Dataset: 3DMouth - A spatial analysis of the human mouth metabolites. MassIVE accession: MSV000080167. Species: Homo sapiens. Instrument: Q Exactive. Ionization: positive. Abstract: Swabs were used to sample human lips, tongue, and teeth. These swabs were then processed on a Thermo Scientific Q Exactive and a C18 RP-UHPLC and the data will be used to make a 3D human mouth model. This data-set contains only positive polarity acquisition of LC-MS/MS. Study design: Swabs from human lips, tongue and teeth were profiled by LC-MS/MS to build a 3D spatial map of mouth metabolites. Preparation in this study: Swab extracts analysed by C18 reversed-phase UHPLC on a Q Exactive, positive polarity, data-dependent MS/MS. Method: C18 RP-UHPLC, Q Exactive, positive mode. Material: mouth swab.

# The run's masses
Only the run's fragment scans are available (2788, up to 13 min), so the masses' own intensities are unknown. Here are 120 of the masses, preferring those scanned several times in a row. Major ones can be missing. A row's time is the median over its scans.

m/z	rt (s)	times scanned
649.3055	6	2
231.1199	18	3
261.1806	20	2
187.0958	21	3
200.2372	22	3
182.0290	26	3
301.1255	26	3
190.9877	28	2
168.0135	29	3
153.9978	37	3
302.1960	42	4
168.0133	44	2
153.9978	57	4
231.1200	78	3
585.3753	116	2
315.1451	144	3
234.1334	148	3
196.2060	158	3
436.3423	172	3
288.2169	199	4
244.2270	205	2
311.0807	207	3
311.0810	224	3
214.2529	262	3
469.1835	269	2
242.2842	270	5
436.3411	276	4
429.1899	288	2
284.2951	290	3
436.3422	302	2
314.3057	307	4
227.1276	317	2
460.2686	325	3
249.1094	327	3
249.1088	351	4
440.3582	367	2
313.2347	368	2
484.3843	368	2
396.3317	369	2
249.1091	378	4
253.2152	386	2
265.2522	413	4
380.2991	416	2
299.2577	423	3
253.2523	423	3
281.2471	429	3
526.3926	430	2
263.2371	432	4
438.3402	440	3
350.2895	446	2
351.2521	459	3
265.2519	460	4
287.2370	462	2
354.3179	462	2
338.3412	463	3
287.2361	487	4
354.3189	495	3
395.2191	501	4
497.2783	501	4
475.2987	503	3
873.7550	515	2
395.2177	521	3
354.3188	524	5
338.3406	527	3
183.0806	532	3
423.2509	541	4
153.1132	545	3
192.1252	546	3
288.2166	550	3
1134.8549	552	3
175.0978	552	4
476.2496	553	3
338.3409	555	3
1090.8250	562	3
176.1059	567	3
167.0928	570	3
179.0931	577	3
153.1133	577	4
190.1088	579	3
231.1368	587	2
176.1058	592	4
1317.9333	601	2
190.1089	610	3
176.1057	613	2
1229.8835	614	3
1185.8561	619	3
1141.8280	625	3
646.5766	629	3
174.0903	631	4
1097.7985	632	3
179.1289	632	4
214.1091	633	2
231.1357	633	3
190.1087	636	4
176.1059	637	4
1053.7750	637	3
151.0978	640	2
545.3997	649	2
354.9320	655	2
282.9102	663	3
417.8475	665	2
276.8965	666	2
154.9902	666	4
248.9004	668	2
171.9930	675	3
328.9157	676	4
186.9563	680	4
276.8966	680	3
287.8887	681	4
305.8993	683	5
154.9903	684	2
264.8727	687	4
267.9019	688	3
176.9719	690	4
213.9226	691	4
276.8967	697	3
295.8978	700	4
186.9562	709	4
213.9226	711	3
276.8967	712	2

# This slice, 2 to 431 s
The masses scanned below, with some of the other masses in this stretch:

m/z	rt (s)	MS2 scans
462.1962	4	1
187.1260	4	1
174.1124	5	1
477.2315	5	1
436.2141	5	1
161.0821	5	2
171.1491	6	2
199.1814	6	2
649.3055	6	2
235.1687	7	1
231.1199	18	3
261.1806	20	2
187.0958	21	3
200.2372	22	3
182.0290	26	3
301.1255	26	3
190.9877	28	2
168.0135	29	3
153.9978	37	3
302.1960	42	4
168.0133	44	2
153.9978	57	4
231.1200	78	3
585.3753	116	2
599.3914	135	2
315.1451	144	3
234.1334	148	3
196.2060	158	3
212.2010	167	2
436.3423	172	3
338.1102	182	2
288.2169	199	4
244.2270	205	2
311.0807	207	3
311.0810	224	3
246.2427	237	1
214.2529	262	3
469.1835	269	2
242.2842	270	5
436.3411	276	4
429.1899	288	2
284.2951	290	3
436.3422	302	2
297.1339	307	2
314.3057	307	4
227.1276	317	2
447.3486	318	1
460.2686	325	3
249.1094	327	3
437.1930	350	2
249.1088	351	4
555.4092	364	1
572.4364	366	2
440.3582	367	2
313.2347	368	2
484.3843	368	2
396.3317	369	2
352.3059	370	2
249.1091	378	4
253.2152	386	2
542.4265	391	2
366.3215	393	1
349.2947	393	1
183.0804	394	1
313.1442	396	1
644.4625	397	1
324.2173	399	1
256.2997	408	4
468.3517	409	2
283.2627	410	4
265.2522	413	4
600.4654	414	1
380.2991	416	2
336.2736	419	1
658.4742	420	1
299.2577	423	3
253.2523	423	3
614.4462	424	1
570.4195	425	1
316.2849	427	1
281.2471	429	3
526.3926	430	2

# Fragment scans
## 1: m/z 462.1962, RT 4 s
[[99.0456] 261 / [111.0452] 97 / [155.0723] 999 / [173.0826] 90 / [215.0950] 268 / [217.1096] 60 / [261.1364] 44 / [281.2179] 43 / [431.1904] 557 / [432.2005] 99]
Ranked ion formulas (unconfirmed): C20H32NO11+ 0.33. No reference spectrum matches.

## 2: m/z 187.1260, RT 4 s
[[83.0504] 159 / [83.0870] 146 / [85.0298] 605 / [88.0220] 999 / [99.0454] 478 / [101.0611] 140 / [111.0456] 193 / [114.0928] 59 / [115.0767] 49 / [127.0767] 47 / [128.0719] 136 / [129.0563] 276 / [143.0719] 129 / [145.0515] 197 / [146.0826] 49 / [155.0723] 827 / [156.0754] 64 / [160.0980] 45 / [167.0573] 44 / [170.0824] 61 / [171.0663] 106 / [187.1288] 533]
Likely inorganic or metal-containing ion. This scan alone may not settle the call. Confidence 0.77.

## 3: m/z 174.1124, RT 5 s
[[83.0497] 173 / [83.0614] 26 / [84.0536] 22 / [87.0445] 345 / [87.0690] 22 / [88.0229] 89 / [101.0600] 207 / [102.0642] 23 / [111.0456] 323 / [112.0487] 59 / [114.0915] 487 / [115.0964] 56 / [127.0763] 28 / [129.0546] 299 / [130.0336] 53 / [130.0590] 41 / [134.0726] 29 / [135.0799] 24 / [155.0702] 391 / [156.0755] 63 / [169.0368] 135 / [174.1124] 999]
Likely formula C8H15NO3 ([M+H]+, ion C8H16NO3+). Confidence 0.80.
Peak assignments: 83.0497 = C5H7O+ loss of C3H9NO2 | 87.0445 = C4H7O2+ loss of C4H9NO | 101.0600 = C5H9O2+ loss of C3H7NO | 111.0456 = C6H7O2+ | 114.0915 = C6H12NO+ loss of C2H4O2 | 127.0763 = C7H11O2+ loss of CH5NO | 129.0546 = C6H9O3+ loss of C2H7N | 174.1124 = C8H16NO3+ precursor

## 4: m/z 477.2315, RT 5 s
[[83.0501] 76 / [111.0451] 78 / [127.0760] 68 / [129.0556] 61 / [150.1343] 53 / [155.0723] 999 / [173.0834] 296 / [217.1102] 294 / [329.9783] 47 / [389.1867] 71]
Likely formula C22H36O11 ([M+H]+, ion C22H37O11+). Confidence 0.77.
Structure candidates for C22H36O11 [M+H]+, most likely first: O=C1CCCCC(=O)OCCOCCOC(=O)CCCCC(=O)OCCOCCOCCO1 (in silico): 20% | none of these: 80%
Peak assignments: 83.0501 = C5H7O+ | 111.0451 = C6H7O2+ | 127.0760 = C7H11O2+ | 129.0556 = C6H9O3+ | 155.0723 = C8H11O3+ | 173.0834 = C8H13O4+ | 217.1102 = C10H17O5+

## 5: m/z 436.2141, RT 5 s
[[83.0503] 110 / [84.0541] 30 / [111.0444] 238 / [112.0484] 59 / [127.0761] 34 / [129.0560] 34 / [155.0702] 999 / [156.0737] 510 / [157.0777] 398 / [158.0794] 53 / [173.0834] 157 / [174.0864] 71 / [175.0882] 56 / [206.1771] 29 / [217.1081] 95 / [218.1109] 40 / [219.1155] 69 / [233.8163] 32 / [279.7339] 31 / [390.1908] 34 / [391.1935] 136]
Likely magnesium adduct ion: MgC16H34N3O9+. Confidence 0.76.

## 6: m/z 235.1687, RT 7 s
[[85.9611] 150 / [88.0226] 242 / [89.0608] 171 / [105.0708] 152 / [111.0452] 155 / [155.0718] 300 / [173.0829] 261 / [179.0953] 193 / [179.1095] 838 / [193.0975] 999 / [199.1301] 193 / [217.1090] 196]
Best ion formula, uncertain: C15H23O2+. This scan alone may not settle the call.

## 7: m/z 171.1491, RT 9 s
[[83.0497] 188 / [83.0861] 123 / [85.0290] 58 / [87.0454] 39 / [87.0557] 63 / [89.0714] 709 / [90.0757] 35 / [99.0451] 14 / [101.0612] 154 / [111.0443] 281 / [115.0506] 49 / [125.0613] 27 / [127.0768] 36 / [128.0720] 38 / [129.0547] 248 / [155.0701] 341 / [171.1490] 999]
Best ion formula, uncertain: C9H19N2O+.

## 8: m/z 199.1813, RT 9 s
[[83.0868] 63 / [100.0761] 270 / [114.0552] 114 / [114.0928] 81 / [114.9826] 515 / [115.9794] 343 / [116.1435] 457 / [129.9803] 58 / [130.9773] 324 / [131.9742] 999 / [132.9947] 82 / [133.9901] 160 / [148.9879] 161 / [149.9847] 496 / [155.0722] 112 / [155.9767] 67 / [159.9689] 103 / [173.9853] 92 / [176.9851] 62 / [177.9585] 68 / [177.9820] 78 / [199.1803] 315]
Likely inorganic or metal-containing ion. This scan alone may not settle the call. Confidence 0.78.

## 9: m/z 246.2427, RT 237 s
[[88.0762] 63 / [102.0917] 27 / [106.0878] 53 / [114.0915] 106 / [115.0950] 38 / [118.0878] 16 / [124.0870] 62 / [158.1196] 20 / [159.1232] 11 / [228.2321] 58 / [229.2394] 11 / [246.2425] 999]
The ion is C14H32NO2+. Confidence 0.96.
Peak assignments: 88.0762 = C4H10NO+ | 102.0917 = C5H12NO+ | 106.0878 = C4H12NO2+ | 114.0915 = C6H12NO+ | 118.0878 = C5H12NO2+ | 228.2321 = C14H30NO+ loss of H2O | 246.2425 = C14H32NO2+ precursor

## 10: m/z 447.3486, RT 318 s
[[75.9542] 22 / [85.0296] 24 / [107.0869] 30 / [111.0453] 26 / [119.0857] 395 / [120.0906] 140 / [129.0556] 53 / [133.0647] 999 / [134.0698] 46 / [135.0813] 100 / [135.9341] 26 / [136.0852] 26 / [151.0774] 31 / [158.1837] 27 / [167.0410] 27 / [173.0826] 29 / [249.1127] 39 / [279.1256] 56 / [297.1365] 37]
The ion is C28H47O4+. Confidence 0.95.
Peak assignments: 119.0857 = C9H11+ | 129.0556 = C6H9O3+ | 133.0647 = C9H9O+ | 135.0813 = C9H11O+

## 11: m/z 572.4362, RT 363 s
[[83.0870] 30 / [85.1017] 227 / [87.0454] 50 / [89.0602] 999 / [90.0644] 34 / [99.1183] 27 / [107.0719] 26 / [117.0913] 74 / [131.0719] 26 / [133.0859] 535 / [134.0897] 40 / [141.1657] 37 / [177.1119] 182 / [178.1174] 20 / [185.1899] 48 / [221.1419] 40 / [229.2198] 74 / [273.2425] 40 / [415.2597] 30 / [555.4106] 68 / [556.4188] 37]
Tentatively CCCCCCCCCCOCCOCCOCCOCCOCCOCCOCCOCCOCCO or a related isomer (C28H58O10, [M+NH4]+). Confidence 0.56.
Peak assignments: 85.1017 = C6H13+ | 87.0454 = C4H7O2+ | 89.0602 = C4H9O2+ | 117.0913 = C6H13O2+ | 133.0859 = C6H13O3+ | 177.1119 = C8H17O4+ | 185.1899 = C12H25O+ | 555.4106 = C28H59O10+ loss of NH3

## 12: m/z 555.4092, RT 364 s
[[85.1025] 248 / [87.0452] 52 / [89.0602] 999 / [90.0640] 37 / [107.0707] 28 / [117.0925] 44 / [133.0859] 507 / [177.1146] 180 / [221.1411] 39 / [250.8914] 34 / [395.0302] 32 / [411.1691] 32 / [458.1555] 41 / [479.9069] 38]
Elutes with scan 11, and together they fit one molecule, C28H58O10, as [M+NH4]+ there and [M+H]+ here. So this ion is probably C28H59O10+.
Structure candidates for C28H58O10 [M+H]+, most likely first: CCCCCCCCCCOCCOCCOCCOCCOCCOCCOCCOCCOCCO: 47% | CC(C)CCCCCCCOCCOCCOCCOCCOCCOCCOCCOCCOCCO: 5% | CCCCCCC(CCC)OCCOCCOCCOCCOCCOCCOCCOCCOCCO: 3% | none of these: 45%
Peak assignments: 85.1025 = C6H13+ | 87.0452 = C4H7O2+ | 89.0602 = C4H9O2+ | 117.0925 = C6H13O2+ | 133.0859 = C6H13O3+ | 177.1146 = C8H17O4+

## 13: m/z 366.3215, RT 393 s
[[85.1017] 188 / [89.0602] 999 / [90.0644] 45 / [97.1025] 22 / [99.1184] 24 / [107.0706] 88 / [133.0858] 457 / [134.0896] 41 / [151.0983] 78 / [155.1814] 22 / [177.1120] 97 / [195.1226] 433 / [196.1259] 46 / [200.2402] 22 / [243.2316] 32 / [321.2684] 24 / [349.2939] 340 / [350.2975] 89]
Likely formula C19H40O5 ([M+NH4]+, ion C19H44NO5+). Confidence 0.99.
Structure candidates for C19H40O5 [M+NH4]+, most likely first: 2-[2-[2-(2-undecoxyethoxy)ethoxy]ethoxy]ethanol, CCCCCCCCCCCOCCOCCOCCOCCO: 49% | none of these: 51%
Peak assignments: 85.1017 = C6H13+ | 107.0706 = C4H11O3+ | 151.0983 = C6H15O4+ | 195.1226 = C8H19O5+ | 349.2939 = C19H41O5+ loss of NH3

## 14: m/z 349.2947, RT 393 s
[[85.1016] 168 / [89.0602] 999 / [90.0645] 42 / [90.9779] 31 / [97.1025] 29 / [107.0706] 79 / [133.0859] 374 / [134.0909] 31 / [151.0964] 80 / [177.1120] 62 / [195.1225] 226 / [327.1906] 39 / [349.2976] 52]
Appears at about the same time as scan 13, and the two masses fit one molecule, C19H40O5, as [M+NH4]+ there and [M+H]+ here. That would make the ion C19H41O5+.
Structure candidates for C19H40O5 [M+H]+, most likely first: 2-[2-[2-(2-undecoxyethoxy)ethoxy]ethoxy]ethanol, CCCCCCCCCCCOCCOCCOCCOCCO: 43% | 2-[2-[2-[2-(3-methyldecoxy)ethoxy]ethoxy]ethoxy]ethanol, CCCCCCCC(C)CCOCCOCCOCCOCCO: 6% | 2-[2-[2-[2-(2-methyldecoxy)ethoxy]ethoxy]ethoxy]ethanol, CCCCCCCCC(C)COCCOCCOCCOCCO: 5% | 2-[2-[2-[2-(9-methyldecoxy)ethoxy]ethoxy]ethoxy]ethanol, CC(C)CCCCCCCCOCCOCCOCCOCCO: 4% | 2-[2-[2-[2-(4-methyldecoxy)ethoxy]ethoxy]ethoxy]ethanol, CCCCCCC(C)CCCOCCOCCOCCOCCO: 3% | none of these: 39%
Peak assignments: 85.1016 = C6H13+ | 107.0706 = C4H11O3+ | 151.0964 = C6H15O4+ | 195.1225 = C8H19O5+ | 349.2976 = C19H41O5+ precursor

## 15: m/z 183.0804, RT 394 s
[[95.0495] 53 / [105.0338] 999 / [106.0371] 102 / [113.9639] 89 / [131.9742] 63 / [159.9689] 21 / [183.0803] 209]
[M+H]+ of C13H10O: Benzophenone, O=C(c1ccccc1)c1ccccc1. Confidence 0.94.
Structure candidates for C13H10O [M+H]+, most likely first: Benzophenone, O=C(c1ccccc1)c1ccccc1: 94% | none of these: 6%
Peak assignments: 95.0495 = C6H7O+ loss of C7H4 | 105.0338 = C7H5O+ benzoyl | 183.0803 = C13H11O+ precursor

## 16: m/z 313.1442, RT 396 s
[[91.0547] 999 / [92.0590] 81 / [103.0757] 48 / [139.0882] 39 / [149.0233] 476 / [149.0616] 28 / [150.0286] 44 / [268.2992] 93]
[M+H]+ of C19H20O4: Benzyl butyl phthalate, CCCCOC(=O)c1ccccc1C(=O)OCc1ccccc1, or an isomer much like it. Confidence 0.95. Likely class: Benzene and substituted derivatives.
Peak assignments: 91.0547 = C7H7+ | 103.0757 = C5H11O2+ | 149.0233 = C8H5O3+

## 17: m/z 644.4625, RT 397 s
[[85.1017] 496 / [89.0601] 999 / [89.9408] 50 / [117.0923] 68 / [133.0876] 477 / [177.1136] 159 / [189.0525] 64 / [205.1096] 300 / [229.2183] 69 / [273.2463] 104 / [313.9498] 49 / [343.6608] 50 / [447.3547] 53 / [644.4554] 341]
Likely formula C31H62O12 ([M+NH4]+, ion C31H66NO12+). Confidence 0.94. Likely class: Carboxylic acids and derivatives.
Structure candidates for C31H62O12 [M+NH4]+, most likely first: CCCCCCCCCCOCCOCCOCCOCCOCCOCCOCCOCCOCCOCCC(=O)O: 25% | CCCCCCCCCCOCCOCCOCCOCCOCCOCCOCCOCCOCCOCCOC=O (in silico): 4% | none of these: 71%
Peak assignments: 85.1017 = C6H13+ | 89.0601 = C4H9O2+ | 117.0923 = C6H13O2+ | 133.0876 = C6H13O3+ | 177.1136 = C8H17O4+ | 205.1096 = C9H17O5+ | 229.2183 = C14H29O2+ | 644.4554 = C31H66NO12+ precursor

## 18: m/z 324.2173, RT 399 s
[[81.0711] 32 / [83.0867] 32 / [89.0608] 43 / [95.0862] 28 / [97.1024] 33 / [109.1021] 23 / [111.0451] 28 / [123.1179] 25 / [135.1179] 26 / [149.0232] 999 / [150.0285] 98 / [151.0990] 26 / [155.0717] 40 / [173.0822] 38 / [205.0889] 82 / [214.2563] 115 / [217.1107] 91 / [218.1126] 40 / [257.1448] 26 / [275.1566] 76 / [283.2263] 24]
Likely formula C18H26O4 ([M+NH4]+, ion C18H30NO4+). Confidence 0.91.
Peak assignments: 149.0232 = C8H5O3+

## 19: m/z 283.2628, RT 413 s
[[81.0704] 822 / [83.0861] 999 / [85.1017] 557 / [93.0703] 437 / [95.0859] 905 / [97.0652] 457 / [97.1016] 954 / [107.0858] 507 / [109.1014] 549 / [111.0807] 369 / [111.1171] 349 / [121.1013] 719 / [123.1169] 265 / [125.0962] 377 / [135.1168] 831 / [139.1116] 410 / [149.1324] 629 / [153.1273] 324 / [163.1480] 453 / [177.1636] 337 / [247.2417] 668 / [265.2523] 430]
The ion is C18H35O2+. Confidence 1.00.
Peak assignments: 81.0704 = C6H9+ | 83.0861 = C6H11+ | 85.1017 = C6H13+ | 93.0703 = C7H9+ | 95.0859 = C7H11+ | 97.0652 = C6H9O+ | 97.1016 = C7H13+ | 107.0858 = C8H11+ | 109.1014 = C8H13+ | 111.0807 = C7H11O+ | 111.1171 = C8H15+ | 121.1013 = C9H13+ | 123.1169 = C9H15+ | 125.0962 = C8H13O+ | 135.1168 = C10H15+ | 139.1116 = C9H15O+ | 149.1324 = C11H17+ | 153.1273 = C10H17O+ | 247.2417 = C18H31+ loss of 2 H2O | 265.2523 = C18H33O+ loss of H2O

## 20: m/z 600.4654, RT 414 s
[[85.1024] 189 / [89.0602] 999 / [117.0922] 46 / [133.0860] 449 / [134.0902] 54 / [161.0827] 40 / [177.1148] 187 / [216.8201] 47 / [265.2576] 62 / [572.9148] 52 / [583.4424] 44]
C30H62O10, [M+NH4]+: Polidocanol or an isomer (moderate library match). CCCCCCCCCCCCOCCOCCOCCOCCOCCOCCOCCOCCOCCO The spectrum does not place double bonds or branches.
Peak assignments: 85.1024 = C6H13+ | 89.0602 = C4H9O2+ | 117.0922 = C6H13O2+ | 133.0860 = C6H13O3+ | 583.4424 = C30H63O10+ loss of NH3

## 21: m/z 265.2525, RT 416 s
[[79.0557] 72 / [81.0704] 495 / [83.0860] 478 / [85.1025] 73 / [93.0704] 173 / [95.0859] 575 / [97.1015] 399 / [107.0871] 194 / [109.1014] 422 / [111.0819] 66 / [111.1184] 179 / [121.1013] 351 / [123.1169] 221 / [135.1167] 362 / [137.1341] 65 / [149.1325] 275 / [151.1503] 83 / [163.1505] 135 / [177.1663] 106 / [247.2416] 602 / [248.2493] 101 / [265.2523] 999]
The ion is C18H33O+. Confidence 1.00. Likely class: Fatty Acyls.
Peak assignments: 79.0557 = C6H7+ | 81.0704 = C6H9+ | 83.0860 = C6H11+ | 85.1025 = C6H13+ | 93.0704 = C7H9+ | 95.0859 = C7H11+ | 97.1015 = C7H13+ | 107.0871 = C8H11+ | 109.1014 = C8H13+ | 111.0819 = C7H11O+ | 111.1184 = C8H15+ | 121.1013 = C9H13+ | 123.1169 = C9H15+ | 135.1167 = C10H15+ | 137.1341 = C10H17+ | 149.1325 = C11H17+ | 151.1503 = C11H19+ | 163.1505 = C12H19+ | 177.1663 = C13H21+ loss of C5H12O | 247.2416 = C18H31+ loss of H2O | 265.2523 = C18H33O+ precursor

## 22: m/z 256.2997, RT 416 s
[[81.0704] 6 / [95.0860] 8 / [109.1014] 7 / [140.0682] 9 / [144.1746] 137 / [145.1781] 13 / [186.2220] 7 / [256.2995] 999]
The ion is C17H38N+. Confidence 1.00. Likely class: Organonitrogen compounds.
Peak assignments: 144.1746 = C9H22N+ | 186.2220 = C12H28N+ loss of C5H10 | 256.2995 = C17H38N+ precursor

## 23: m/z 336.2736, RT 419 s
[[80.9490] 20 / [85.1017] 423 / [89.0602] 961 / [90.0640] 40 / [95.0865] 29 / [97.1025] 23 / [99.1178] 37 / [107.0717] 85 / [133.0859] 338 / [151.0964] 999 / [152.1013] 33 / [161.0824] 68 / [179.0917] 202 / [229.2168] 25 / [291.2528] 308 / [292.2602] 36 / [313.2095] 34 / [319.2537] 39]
Likely formula C17H34O5 ([M+NH4]+, ion C17H38NO5+). Confidence 0.99. Likely class: Carboxylic acids and derivatives.
Structure candidates for C17H34O5 [M+NH4]+, most likely first: CCCCCCCCCCOCCOCCOCCOC=O (in silico): 17% | none of these: 83%
Peak assignments: 85.1017 = C6H13+ | 107.0717 = C4H11O3+ | 151.0964 = C6H15O4+ | 161.0824 = C7H13O4+ | 179.0917 = C7H15O5+ | 291.2528 = C16H35O4+ loss of CH3NO

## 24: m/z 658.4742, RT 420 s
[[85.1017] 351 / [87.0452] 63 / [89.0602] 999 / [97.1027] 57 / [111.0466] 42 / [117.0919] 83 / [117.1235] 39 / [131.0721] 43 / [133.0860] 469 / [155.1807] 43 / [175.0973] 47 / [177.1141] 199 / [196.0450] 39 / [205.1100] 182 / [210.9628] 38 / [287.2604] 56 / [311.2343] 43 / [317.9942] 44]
Likely formula C32H64O12 ([M+NH4]+, ion C32H68NO12+). Confidence 0.96. Likely class: Carboxylic acids and derivatives.
Structure candidates for C32H64O12 [M+NH4]+, most likely first: CCCCCCCCCCCC(=O)OCCOCCOCCOCCOCCOCCOCCOCCOCCOCCO: 6% | CCCCCCCCCCOCCOCCOCCOCCOCCOCCOCCOCCOCCOCCOC(C)=O: 5% | CCCCCCCCCCCCOCCOCCOCCOCCOCCOCCOCCOCCOCCOCC(=O)O: 4% | CCCCCCCCCCCOCCOCCOCCOCCOCCOCCOCCOCCOCCOCCC(=O)O (in silico): 3% | none of these: 82%
Peak assignments: 85.1017 = C6H13+ | 87.0452 = C4H7O2+ | 89.0602 = C4H9O2+ | 97.1027 = C7H13+ | 117.0919 = C6H13O2+ | 131.0721 = C6H11O3+ | 133.0860 = C6H13O3+ | 155.1807 = C11H23+ | 175.0973 = C8H15O4+ | 177.1141 = C8H17O4+ | 287.2604 = C17H35O3+

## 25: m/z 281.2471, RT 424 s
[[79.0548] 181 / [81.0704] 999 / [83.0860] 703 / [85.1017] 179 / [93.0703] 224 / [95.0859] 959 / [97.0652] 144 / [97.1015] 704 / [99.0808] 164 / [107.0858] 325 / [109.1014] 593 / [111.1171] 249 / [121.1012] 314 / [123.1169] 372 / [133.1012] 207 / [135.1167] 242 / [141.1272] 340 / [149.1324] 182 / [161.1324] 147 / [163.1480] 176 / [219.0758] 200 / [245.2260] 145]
The ion is C18H33O2+. Confidence 1.00.
Peak assignments: 79.0548 = C6H7+ | 81.0704 = C6H9+ | 83.0860 = C6H11+ | 85.1017 = C6H13+ | 93.0703 = C7H9+ | 95.0859 = C7H11+ | 97.0652 = C6H9O+ | 97.1015 = C7H13+ | 99.0808 = C6H11O+ | 107.0858 = C8H11+ | 109.1014 = C8H13+ | 111.1171 = C8H15+ | 121.1012 = C9H13+ | 123.1169 = C9H15+ | 133.1012 = C10H13+ | 135.1167 = C10H15+ | 141.1272 = C9H17O+ | 149.1324 = C11H17+ | 163.1480 = C12H19+ | 245.2260 = C18H29+ loss of 2 H2O

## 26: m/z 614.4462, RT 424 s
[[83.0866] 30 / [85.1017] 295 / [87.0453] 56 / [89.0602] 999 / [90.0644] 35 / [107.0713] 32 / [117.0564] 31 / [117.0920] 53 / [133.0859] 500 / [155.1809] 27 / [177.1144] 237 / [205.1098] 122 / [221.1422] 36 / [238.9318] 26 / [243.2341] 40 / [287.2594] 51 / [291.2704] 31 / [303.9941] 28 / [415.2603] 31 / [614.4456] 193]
Likely formula C30H60O11 ([M+NH4]+, ion C30H64NO11+). Confidence 0.94.
Structure candidates for C30H60O11 [M+NH4]+, most likely first: CCCCCCCCCCCOCCOCCOCCOCCOCCOCCOCCOCCOCCC(=O)O (in silico): 11% | CCCCCCCCCCCC(=O)OCCOCCOCCOCCOCCOCCOCCOCCOCCO: 6% | CCCCCCCCCCCOCCOCCOCCOCCOCCOCCOCCOCCOCC(=O)OC (in silico): 6% | none of these: 77%
Peak assignments: 85.1017 = C6H13+ | 87.0453 = C4H7O2+ | 89.0602 = C4H9O2+ | 117.0920 = C6H13O2+ | 133.0859 = C6H13O3+ | 177.1144 = C8H17O4+ | 243.2341 = C15H31O2+ | 287.2594 = C17H35O3+ | 614.4456 = C30H64NO11+ precursor

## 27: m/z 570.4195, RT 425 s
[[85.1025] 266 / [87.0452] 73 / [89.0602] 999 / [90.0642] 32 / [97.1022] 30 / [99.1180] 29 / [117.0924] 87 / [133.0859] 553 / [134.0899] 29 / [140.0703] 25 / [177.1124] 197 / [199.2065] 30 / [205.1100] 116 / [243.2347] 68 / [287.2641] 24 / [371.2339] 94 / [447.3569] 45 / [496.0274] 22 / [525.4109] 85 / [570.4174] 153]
Likely formula C28H56O10 ([M+NH4]+, ion C28H60NO10+). Confidence 0.94. Likely class: Carboxylic acids and derivatives.
Peak assignments: 85.1025 = C6H13+ | 87.0452 = C4H7O2+ | 89.0602 = C4H9O2+ | 117.0924 = C6H13O2+ | 133.0859 = C6H13O3+ | 177.1124 = C8H17O4+ | 243.2347 = C15H31O2+ | 570.4174 = C28H60NO10+ precursor

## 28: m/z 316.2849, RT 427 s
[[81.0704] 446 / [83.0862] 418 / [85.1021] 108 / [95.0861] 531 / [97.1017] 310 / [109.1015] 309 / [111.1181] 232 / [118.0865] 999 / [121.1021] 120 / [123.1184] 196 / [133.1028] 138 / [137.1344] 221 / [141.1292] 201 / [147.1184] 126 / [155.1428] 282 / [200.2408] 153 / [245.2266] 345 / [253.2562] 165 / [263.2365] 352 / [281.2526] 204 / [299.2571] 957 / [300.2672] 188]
The ion is C18H38NO3+. Confidence 1.00.
Peak assignments: 81.0704 = C6H9+ | 83.0862 = C6H11+ | 85.1021 = C6H13+ | 95.0861 = C7H11+ | 97.1017 = C7H13+ | 109.1015 = C8H13+ | 111.1181 = C8H15+ | 121.1021 = C9H13+ | 123.1184 = C9H15+ | 133.1028 = C10H13+ | 137.1344 = C10H17+ | 141.1292 = C9H17O+ | 147.1184 = C11H15+ | 155.1428 = C10H19O+ | 245.2266 = C18H29+ | 253.2562 = C17H33O+ loss of CH5NO2 | 263.2365 = C18H31O+ loss of 2 H2O + NH3 | 299.2571 = C18H35O3+ loss of NH3

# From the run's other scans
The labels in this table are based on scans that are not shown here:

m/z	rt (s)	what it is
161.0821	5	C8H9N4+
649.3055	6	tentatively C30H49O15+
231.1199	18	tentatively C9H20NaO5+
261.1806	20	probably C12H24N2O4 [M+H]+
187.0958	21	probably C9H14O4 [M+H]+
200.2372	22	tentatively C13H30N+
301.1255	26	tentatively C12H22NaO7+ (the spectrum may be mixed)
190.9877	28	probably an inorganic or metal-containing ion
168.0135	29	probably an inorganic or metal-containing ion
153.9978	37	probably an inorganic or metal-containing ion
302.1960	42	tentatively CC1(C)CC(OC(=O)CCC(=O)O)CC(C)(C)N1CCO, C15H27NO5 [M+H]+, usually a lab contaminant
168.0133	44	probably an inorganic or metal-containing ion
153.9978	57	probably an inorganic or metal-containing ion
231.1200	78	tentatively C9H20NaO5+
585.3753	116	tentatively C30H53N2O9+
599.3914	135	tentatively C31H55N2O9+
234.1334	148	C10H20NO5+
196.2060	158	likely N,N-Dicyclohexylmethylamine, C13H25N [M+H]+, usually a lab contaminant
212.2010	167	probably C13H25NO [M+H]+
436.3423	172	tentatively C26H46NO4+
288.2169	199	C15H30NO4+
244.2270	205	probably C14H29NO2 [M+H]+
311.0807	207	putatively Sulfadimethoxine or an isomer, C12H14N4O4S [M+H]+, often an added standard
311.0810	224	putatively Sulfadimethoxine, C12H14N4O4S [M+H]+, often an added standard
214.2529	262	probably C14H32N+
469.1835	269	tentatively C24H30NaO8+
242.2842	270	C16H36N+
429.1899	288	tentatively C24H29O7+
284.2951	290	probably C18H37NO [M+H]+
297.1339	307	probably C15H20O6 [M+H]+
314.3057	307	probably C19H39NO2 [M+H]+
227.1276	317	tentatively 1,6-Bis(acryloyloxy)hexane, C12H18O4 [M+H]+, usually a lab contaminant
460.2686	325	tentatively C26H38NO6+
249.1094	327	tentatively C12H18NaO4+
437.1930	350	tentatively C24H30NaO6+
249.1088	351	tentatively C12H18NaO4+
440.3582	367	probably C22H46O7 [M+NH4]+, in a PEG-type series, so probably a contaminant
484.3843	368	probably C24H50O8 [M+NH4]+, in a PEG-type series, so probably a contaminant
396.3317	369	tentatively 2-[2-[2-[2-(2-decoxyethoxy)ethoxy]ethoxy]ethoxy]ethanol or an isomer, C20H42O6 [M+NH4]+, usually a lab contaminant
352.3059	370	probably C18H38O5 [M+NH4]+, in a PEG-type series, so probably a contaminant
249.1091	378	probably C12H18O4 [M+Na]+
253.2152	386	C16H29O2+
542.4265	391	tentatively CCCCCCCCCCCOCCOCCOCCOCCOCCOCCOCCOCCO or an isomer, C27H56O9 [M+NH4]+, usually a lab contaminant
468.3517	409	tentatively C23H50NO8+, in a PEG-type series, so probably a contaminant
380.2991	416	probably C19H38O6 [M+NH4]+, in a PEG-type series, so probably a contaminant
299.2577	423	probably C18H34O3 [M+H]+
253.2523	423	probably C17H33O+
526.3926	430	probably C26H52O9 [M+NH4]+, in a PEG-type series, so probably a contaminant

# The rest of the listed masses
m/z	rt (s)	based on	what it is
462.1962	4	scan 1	unassigned
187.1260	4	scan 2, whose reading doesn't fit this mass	unassigned
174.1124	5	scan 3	probably C8H15NO3 [M+H]+
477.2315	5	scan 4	probably C22H36O11 [M+H]+
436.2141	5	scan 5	probably a magnesium adduct ion
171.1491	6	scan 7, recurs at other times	tentatively C9H19N2O+ (perhaps background, or a peak's tail)
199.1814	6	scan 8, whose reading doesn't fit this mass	unassigned
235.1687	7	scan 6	tentatively C15H23O2+
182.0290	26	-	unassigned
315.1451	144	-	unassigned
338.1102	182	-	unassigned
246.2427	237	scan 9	C14H32NO2+
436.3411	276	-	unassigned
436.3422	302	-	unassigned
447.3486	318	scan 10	C28H47O4+
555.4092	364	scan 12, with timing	probably [M+H]+ of the molecule that gives 572.4364 (tentatively CCCCCCCCCCOCCOCCOCCOCCOCCOCCOCCOCCOCCO or an isomer), usually a lab contaminant
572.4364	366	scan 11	tentatively CCCCCCCCCCOCCOCCOCCOCCOCCOCCOCCOCCOCCO or an isomer, C28H58O10 [M+NH4]+, usually a lab contaminant
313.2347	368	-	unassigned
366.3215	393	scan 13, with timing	probably [M+NH4]+ of the molecule that gives 349.2947 (C19H40O5)
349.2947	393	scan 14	probably C19H40O5 [M+H]+
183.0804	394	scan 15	Benzophenone, C13H10O [M+H]+, usually a lab contaminant
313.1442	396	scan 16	Benzyl butyl phthalate or an isomer, C19H20O4 [M+H]+, usually a lab contaminant
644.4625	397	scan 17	probably C31H62O12 [M+NH4]+, in a PEG-type series, so probably a contaminant
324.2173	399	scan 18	probably C18H26O4 [M+NH4]+
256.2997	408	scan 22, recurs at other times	C17H38N+ (perhaps background, or a peak's tail)
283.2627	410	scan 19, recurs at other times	C18H35O2+ (perhaps background, or a peak's tail)
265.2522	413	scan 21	C18H33O+
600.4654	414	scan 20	tentatively Polidocanol or an isomer, C30H62O10 [M+NH4]+, usually a lab contaminant
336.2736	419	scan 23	probably C17H34O5 [M+NH4]+, in a PEG-type series, so probably a contaminant
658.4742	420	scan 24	probably C32H64O12 [M+NH4]+, in a PEG-type series, so probably a contaminant
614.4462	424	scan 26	probably C30H60O11 [M+NH4]+, in a PEG-type series, so probably a contaminant
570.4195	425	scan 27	probably C28H56O10 [M+NH4]+, in a PEG-type series, so probably a contaminant
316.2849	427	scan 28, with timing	probably [M+NH4]+ of the molecule that gives 299.2577 (C18H34O3)
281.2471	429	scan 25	C18H33O2+

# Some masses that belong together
- At 366 s, 2 masses probably come from one molecule, tentatively CCCCCCCCCCOCCOCCOCCOCCOCCOCCOCCOCCOCCO or an isomer (C28H58O10), usually a lab contaminant: 572.4364 [M+NH4]+ and 555.4092 [M+H]+.
- At 393 s, 2 masses probably come from one molecule, C19H40O5: 349.2947 [M+H]+ and 366.3215 [M+NH4]+.
- At 423 s, 2 masses probably come from one molecule, C18H34O3: 299.2577 [M+H]+ and 316.2849 [M+NH4]+.